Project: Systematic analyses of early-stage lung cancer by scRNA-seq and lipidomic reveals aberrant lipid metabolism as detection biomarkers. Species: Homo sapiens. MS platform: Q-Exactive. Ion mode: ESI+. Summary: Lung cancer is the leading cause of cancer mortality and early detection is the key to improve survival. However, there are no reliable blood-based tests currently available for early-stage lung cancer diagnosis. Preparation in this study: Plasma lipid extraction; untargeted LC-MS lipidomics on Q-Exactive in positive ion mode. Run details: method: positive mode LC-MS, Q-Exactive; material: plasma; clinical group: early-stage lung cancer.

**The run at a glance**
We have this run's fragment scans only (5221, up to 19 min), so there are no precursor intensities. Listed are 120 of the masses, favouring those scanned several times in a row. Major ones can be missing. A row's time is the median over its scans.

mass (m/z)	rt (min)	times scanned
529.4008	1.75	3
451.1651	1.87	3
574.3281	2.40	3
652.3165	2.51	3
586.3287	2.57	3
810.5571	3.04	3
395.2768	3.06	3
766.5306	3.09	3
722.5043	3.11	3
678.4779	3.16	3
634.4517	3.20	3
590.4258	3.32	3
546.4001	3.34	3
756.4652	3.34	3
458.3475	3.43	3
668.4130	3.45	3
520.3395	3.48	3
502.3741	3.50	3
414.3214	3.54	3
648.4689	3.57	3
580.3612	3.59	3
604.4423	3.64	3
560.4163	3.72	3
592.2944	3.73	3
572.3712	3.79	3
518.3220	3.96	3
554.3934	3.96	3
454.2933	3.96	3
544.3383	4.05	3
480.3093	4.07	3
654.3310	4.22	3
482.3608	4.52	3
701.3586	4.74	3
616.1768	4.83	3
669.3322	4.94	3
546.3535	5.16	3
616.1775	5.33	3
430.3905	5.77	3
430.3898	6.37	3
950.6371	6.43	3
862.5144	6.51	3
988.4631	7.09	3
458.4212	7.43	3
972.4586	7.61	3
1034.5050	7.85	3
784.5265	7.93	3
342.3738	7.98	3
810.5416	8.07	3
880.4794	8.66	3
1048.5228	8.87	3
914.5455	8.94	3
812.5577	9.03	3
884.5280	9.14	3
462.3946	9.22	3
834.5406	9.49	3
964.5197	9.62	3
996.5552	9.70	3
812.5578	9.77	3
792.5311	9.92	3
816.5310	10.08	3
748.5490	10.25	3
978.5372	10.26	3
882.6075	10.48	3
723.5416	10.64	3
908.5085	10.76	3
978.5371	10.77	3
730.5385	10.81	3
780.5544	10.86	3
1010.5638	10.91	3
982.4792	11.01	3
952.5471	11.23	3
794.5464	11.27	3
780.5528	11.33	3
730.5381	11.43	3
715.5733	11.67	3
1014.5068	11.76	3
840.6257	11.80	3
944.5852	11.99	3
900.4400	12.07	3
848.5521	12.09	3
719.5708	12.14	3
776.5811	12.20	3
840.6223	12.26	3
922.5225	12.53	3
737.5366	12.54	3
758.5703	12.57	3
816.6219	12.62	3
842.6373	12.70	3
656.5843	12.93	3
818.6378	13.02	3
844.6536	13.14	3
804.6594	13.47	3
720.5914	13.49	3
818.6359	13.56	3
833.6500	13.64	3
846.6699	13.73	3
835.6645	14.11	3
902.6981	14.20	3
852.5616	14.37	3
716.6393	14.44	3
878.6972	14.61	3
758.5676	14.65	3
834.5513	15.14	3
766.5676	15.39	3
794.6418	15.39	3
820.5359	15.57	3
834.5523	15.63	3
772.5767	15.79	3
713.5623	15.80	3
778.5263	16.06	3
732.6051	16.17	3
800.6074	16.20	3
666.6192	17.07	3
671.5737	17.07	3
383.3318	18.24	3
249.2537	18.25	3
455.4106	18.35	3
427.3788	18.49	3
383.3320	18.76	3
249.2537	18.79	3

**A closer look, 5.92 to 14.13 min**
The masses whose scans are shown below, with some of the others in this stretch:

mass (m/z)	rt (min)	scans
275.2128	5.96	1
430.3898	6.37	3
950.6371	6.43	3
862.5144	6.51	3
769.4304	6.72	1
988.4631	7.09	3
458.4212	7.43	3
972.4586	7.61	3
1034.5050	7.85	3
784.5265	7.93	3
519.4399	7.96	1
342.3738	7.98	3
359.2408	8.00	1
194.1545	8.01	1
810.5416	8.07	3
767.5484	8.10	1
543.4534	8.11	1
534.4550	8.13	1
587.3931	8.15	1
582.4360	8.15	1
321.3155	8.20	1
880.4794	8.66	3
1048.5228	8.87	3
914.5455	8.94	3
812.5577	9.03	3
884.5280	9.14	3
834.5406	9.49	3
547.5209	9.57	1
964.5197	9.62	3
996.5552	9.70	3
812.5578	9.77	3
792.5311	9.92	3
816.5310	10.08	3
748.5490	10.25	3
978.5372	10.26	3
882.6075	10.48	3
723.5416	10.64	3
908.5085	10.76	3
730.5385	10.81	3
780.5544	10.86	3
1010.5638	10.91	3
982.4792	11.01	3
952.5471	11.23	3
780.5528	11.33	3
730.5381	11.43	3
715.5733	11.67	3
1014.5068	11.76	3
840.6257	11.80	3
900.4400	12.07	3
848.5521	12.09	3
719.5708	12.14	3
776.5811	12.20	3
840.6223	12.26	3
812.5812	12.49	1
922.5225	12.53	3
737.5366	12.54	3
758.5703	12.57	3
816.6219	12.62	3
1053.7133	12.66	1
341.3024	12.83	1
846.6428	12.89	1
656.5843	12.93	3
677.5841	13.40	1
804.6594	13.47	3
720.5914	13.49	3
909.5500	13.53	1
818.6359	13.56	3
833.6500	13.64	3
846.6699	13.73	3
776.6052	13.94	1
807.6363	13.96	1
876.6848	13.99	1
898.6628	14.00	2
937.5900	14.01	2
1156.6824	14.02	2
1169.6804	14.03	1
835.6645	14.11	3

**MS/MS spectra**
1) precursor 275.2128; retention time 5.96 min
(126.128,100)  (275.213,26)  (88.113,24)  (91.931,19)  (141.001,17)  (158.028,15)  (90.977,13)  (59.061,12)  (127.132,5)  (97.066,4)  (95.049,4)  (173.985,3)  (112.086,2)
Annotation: Tentatively Ropivacaine, CCCN1CCCCC1C(=O)Nc1c(C)cccc1C or a related isomer (C17H26N2O, [M+H]+).
Structure candidates for C17H26N2O [M+H]+, most likely first: Ropivacaine, CCCN1CCCCC1C(=O)Nc1c(C)cccc1C 0.36; not listed 0.64
Peaks: 59.061 = C2H7N2+; 88.113 = C5H14N+; 95.049 = C6H7O+; 97.066 = C6H9O+; 126.128 = C8H16N+; 275.213 = precursor

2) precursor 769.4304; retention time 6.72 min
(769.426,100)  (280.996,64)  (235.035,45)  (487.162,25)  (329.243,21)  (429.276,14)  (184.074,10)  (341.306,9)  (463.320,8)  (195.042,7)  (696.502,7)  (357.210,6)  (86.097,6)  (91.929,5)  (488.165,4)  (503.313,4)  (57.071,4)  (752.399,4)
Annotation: Small ions: 86.097 C5H12N+, 57.071 C4H9+. Formula: undetermined. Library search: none.

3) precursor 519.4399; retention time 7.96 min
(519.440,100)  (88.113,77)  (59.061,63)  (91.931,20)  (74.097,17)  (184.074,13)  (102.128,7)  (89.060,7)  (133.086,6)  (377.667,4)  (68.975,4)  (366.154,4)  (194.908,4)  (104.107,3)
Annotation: Composition C31H60NaO4+; not identified further. Another ion of the same compound would help confirm this. Some main peaks are unassigned, so the spectrum may be mixed.

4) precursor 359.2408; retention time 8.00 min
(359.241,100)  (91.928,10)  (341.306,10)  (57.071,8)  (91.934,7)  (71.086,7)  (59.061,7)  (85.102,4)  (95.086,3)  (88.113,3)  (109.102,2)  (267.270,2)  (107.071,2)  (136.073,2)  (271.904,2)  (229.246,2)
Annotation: Composition C17H36NaO6+; not identified further. Another ion of the same compound would help confirm this.

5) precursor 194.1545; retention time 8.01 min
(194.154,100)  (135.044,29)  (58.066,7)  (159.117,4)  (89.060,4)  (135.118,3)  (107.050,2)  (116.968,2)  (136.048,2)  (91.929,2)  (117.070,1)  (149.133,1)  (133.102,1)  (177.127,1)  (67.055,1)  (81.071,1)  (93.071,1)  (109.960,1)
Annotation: Likely formula C12H19NO ([M+H]+, ion C12H20NO+).

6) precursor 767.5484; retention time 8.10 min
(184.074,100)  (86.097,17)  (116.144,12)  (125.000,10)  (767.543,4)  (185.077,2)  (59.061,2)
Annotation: Small ions: 116.144 C7H18N+, 86.097 C5H12N+. Formula: undetermined. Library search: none.

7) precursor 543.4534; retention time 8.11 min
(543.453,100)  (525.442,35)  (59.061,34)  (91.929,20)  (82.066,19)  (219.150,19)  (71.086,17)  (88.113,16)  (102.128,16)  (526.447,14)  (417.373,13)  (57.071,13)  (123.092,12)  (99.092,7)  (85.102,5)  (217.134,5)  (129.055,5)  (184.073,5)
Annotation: Small ions: 123.092 C7H11N2+, 102.128 C6H16N+, 99.092 C5H11N2+, 88.113 C5H14N+, 85.102 C6H13+, 82.066 C5H8N+, 71.086 C5H11+, 59.061 C2H7N2+, 57.071 C4H9+. Formula: undetermined. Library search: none.

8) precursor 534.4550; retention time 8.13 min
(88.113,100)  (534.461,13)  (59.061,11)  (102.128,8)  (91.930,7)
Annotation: Small ions: 102.128 C6H16N+, 88.113 C5H14N+, 59.061 C2H7N2+. Formula: undetermined. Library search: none.

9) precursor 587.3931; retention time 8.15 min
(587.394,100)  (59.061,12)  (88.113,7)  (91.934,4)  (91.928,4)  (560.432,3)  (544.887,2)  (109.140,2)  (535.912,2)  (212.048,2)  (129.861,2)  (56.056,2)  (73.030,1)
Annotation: Best ion formula, uncertain: C33H56NaO7+. Another ion of the same compound would help confirm this.

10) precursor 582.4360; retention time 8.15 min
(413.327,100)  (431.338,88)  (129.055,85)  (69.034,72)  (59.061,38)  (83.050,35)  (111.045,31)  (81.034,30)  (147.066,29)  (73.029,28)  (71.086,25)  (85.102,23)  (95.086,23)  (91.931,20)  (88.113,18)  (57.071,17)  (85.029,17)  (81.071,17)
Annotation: Best ion formula, uncertain: C33H60NO7+.
Peaks: 57.071 = C4H9+; 69.034 = C4H5O+; 71.086 = C5H11+; 73.029 = C3H5O2+; 81.034 = C5H5O+; 81.071 = C6H9+; 83.050 = C5H7O+; 85.029 = C4H5O2+; 85.102 = C6H13+; 95.086 = C7H11+; 111.045 = C6H7O2+; 129.055 = C6H9O3+; 147.066 = C6H11O4+; 413.327 = C24H45O5+; 431.338 = C24H47O6+

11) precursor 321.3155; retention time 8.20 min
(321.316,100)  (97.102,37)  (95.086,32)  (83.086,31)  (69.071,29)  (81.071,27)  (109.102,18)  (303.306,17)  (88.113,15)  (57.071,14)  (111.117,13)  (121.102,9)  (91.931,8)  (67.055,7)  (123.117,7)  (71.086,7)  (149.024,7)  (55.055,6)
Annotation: Composition C22H41O+; not identified further. Class: Fatty Acyls.
Peaks: 55.055 = C4H7+; 57.071 = C4H9+; 67.055 = C5H7+; 69.071 = C5H9+; 71.086 = C5H11+; 81.071 = C6H9+; 83.086 = C6H11+; 95.086 = C7H11+; 97.102 = C7H13+; 109.102 = C8H13+; 111.117 = C8H15+; 121.102 = C9H13+; 123.117 = C9H15+; 303.306 = C22H39+; 321.316 = precursor

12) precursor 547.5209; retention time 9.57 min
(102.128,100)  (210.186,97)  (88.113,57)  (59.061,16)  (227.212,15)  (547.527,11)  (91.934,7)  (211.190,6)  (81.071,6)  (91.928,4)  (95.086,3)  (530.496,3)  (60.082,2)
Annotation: Precursor ion composition C35H67N2O2+; no structure assigned.
Peaks: 59.061 = C2H7N2+; 81.071 = C6H9+; 88.113 = C5H14N+; 102.128 = C6H16N+; 210.186 = C13H24NO+; 227.212 = C13H27N2O+; 547.527 = precursor

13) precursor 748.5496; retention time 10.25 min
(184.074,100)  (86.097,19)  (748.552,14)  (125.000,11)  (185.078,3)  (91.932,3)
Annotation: Probably PC 32:1;O, C40H78NO9P, as [M+H]+.
Peaks: 86.097 = C5H12N+; 125.000 = C2H6O4P+; 748.552 = precursor

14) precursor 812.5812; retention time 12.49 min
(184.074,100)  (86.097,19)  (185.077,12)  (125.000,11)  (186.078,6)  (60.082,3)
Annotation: Best ion formula, uncertain: C45H83NO9P+.
Peaks: 86.097 = C5H12N+; 125.000 = C2H6O4P+

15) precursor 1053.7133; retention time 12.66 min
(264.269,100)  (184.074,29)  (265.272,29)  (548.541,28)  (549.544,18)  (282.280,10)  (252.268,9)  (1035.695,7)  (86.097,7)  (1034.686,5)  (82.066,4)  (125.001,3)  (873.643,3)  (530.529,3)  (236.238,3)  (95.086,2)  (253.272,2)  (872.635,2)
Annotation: Best ion formula, uncertain: C54H102NO18+. What was isolated is the M+1 isotope of that ion.

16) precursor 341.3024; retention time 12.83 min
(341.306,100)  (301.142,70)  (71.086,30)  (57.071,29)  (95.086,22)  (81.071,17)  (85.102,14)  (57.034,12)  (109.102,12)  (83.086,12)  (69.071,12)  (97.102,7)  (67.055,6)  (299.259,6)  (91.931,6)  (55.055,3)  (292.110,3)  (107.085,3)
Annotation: Best ion formula, uncertain: C21H41O3+.
Peaks: 55.055 = C4H7+; 57.034 = C3H5O+; 57.071 = C4H9+; 67.055 = C5H7+; 69.071 = C5H9+; 71.086 = C5H11+; 81.071 = C6H9+; 83.086 = C6H11+; 85.102 = C6H13+; 95.086 = C7H11+; 97.102 = C7H13+; 107.085 = C8H11+; 109.102 = C8H13+; 299.259 = C18H35O3+; 341.306 = precursor

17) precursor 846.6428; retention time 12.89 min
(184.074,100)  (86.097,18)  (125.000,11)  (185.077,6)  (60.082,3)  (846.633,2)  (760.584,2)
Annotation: Likely formula C50H88NO7P ([M+H]+, ion C50H89NO7P+). Class: Glycerophospholipids.
Peaks: 86.097 = C5H12N+; 125.000 = C2H6O4P+; 846.633 = precursor

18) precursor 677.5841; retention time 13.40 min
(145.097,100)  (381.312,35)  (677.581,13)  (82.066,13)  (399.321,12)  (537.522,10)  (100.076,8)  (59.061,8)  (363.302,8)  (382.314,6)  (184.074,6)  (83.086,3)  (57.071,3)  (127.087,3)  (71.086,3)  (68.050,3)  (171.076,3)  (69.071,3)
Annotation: Composition C41H77N2O5+; not identified further. Another ion of the same compound would help confirm this.
Peaks: 59.061 = C2H7N2+; 82.066 = C5H8N+; 100.076 = C5H10NO+; 145.097 = C6H13N2O2+; 363.302 = C22H39N2O2+; 381.312 = C22H41N2O3+; 677.581 = precursor

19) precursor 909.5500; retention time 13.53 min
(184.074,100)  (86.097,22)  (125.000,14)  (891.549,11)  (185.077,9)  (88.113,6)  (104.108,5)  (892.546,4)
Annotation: Precursor loses H2O to 891.549. Small ions: 104.108 C5H14NO+, 88.113 C5H14N+, 86.097 C5H12N+. Formula: undetermined. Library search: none.

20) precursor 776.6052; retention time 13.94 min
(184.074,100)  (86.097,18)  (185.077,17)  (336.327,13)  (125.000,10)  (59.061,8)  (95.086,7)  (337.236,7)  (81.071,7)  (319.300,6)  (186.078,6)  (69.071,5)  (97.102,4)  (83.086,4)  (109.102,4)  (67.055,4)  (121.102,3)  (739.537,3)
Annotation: Small ions: 95.086 C7H11+, 86.097 C5H12N+, 81.071 C6H9+, 59.061 C2H7N2+. Formula: undetermined. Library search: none.

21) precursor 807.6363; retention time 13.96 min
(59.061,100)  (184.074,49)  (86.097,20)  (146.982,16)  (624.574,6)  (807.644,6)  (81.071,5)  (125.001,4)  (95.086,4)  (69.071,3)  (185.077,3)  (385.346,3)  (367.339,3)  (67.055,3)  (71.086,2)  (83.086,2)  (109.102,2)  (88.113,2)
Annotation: Likely formula C45H89N2O6P ([M+Na]+, ion C45H89N2NaO6P+).
Peaks: 59.061 = C2H7N2+; 81.071 = C6H9+; 86.097 = C5H12N+; 807.644 = precursor

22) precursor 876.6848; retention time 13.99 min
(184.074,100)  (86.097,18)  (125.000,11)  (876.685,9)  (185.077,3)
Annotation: [M+H]+ of PC O-44:6, C52H94NO7P (rule-based lipid annotation).
Peaks: 86.097 = C5H12N+; 125.000 = C2H6O4P+; 876.685 = precursor

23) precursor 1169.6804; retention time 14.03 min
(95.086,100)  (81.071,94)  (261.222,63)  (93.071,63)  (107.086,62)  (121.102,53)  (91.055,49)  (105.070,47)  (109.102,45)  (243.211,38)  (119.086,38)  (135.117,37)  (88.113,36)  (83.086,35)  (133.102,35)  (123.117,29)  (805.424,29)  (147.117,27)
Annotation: Small ions: 133.102 C10H13+, 123.117 C9H15+, 121.102 C9H13+, 119.086 C9H11+, 109.102 C8H13+, 107.086 C8H11+, 105.070 C8H9+, 95.086 C7H11+, 93.071 C7H9+, 91.055 C7H7+, 88.113 C5H14N+, 83.086 C6H11+, 81.071 C6H9+. Possible markers: 91.055 (benzyl or tropylium). Formula: undetermined. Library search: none.

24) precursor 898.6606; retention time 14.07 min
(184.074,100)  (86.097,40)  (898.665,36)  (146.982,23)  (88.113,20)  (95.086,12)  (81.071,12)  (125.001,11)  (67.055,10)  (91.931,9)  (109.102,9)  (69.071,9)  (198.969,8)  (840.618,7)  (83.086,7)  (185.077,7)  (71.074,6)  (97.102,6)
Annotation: Elutes with scan 22, and together they fit one molecule, C52H94NO7P, as [M+H]+ there and [M+Na]+ here. The ion is then C52H94NNaO7P+.
Peaks: 67.055 = C5H7+; 69.071 = C5H9+; 81.071 = C6H9+; 83.086 = C6H11+; 86.097 = C5H12N+; 88.113 = C5H14N+; 95.086 = C7H11+; 97.102 = C7H13+; 109.102 = C8H13+; 146.982 = C2H5NaO4P+; 898.665 = precursor

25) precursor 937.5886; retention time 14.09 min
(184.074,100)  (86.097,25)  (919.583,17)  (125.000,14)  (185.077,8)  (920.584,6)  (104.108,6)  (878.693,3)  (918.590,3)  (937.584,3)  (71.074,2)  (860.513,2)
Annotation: Best ion formula, uncertain: C50H86N2O12P+. Class: Glycerophospholipids.
Peaks: 86.097 = C5H12N+; 104.108 = C5H14NO+; 125.000 = C2H6O4P+; 919.583 = C50H84N2O11P+

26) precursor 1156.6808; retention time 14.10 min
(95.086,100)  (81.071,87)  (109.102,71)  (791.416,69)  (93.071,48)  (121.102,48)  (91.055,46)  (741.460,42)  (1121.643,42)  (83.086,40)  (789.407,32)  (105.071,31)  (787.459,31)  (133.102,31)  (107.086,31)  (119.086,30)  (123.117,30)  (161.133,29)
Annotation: Small ions: 161.133 C12H17+, 133.102 C10H13+, 123.117 C9H15+, 121.102 C9H13+, 119.086 C9H11+, 109.102 C8H13+, 107.086 C8H11+, 105.071 C8H9+, 95.086 C7H11+, 93.071 C7H9+, 91.055 C7H7+, 83.086 C6H11+, 81.071 C6H9+. Possible markers: 91.055 (benzyl or tropylium). Formula: undetermined. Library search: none.

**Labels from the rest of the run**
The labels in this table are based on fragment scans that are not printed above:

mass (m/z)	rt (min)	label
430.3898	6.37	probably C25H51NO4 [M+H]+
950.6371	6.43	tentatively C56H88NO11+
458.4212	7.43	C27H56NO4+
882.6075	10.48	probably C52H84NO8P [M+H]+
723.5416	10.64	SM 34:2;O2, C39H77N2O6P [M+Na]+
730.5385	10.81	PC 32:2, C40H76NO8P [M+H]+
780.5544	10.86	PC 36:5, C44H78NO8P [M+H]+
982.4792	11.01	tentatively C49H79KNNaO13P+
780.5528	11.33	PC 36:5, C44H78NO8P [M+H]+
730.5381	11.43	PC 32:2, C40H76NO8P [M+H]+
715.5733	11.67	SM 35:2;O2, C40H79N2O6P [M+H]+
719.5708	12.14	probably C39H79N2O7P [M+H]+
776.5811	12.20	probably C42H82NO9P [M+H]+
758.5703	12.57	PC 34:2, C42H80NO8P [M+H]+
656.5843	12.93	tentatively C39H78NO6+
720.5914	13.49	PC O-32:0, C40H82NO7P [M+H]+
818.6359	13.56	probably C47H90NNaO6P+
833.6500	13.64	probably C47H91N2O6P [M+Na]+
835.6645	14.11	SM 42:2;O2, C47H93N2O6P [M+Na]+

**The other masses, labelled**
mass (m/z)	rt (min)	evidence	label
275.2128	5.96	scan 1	tentatively Ropivacaine or an isomer, C17H26N2O [M+H]+
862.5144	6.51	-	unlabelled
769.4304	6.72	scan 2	unlabelled
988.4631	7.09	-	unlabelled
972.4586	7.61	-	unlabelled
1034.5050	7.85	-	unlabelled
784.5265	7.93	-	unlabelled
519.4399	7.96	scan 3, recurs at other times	probably C31H60NaO4+ (the spectrum may be mixed) (perhaps background, or a peak's tail)
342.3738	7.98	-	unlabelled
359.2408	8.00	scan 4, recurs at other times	probably C17H36NaO6+ (perhaps background, or a peak's tail)
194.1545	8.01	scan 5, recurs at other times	probably C12H19NO [M+H]+ (perhaps background, or a peak's tail)
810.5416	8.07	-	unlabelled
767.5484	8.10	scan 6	unlabelled
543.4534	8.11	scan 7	unlabelled
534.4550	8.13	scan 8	unlabelled
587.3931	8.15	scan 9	tentatively C33H56NaO7+
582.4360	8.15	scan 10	tentatively C33H60NO7+
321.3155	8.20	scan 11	C22H41O+
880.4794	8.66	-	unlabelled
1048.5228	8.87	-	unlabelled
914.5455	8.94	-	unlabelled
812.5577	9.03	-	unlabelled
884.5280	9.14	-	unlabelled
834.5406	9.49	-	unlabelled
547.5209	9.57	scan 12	C35H67N2O2+
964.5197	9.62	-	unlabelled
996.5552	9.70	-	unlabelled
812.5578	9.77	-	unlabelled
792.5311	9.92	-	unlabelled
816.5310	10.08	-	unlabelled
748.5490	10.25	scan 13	likely PC 32:1;O, C40H78NO9P [M+H]+
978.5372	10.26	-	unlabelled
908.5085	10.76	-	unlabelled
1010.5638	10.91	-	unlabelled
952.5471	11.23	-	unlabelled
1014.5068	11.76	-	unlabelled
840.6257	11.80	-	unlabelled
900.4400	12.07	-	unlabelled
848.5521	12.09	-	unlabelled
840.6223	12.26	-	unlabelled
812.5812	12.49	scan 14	tentatively C45H83NO9P+
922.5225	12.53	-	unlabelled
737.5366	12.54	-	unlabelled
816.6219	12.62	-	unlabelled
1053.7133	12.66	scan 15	perhaps an isotope peak of C54H102NO18+
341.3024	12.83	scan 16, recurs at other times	tentatively C21H41O3+ (perhaps background, or a peak's tail)
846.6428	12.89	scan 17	probably C50H88NO7P [M+H]+
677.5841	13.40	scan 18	probably C41H77N2O5+
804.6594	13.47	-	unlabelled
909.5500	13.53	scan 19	unlabelled
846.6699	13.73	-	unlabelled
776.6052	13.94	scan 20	unlabelled
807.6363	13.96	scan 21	probably C45H89N2O6P [M+Na]+
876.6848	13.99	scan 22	PC O-44:6, C52H94NO7P [M+H]+
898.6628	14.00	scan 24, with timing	probably [M+Na]+ of the molecule that gives 876.6848 (PC O-44:6)
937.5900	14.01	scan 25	tentatively C50H86N2O12P+
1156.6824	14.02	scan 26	unlabelled
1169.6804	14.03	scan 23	unlabelled

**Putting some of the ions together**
- At 13.99 min, 2 masses probably come from one molecule, PC O-44:6 (C52H94NO7P): 876.6848 [M+H]+ and 898.6628 [M+Na]+.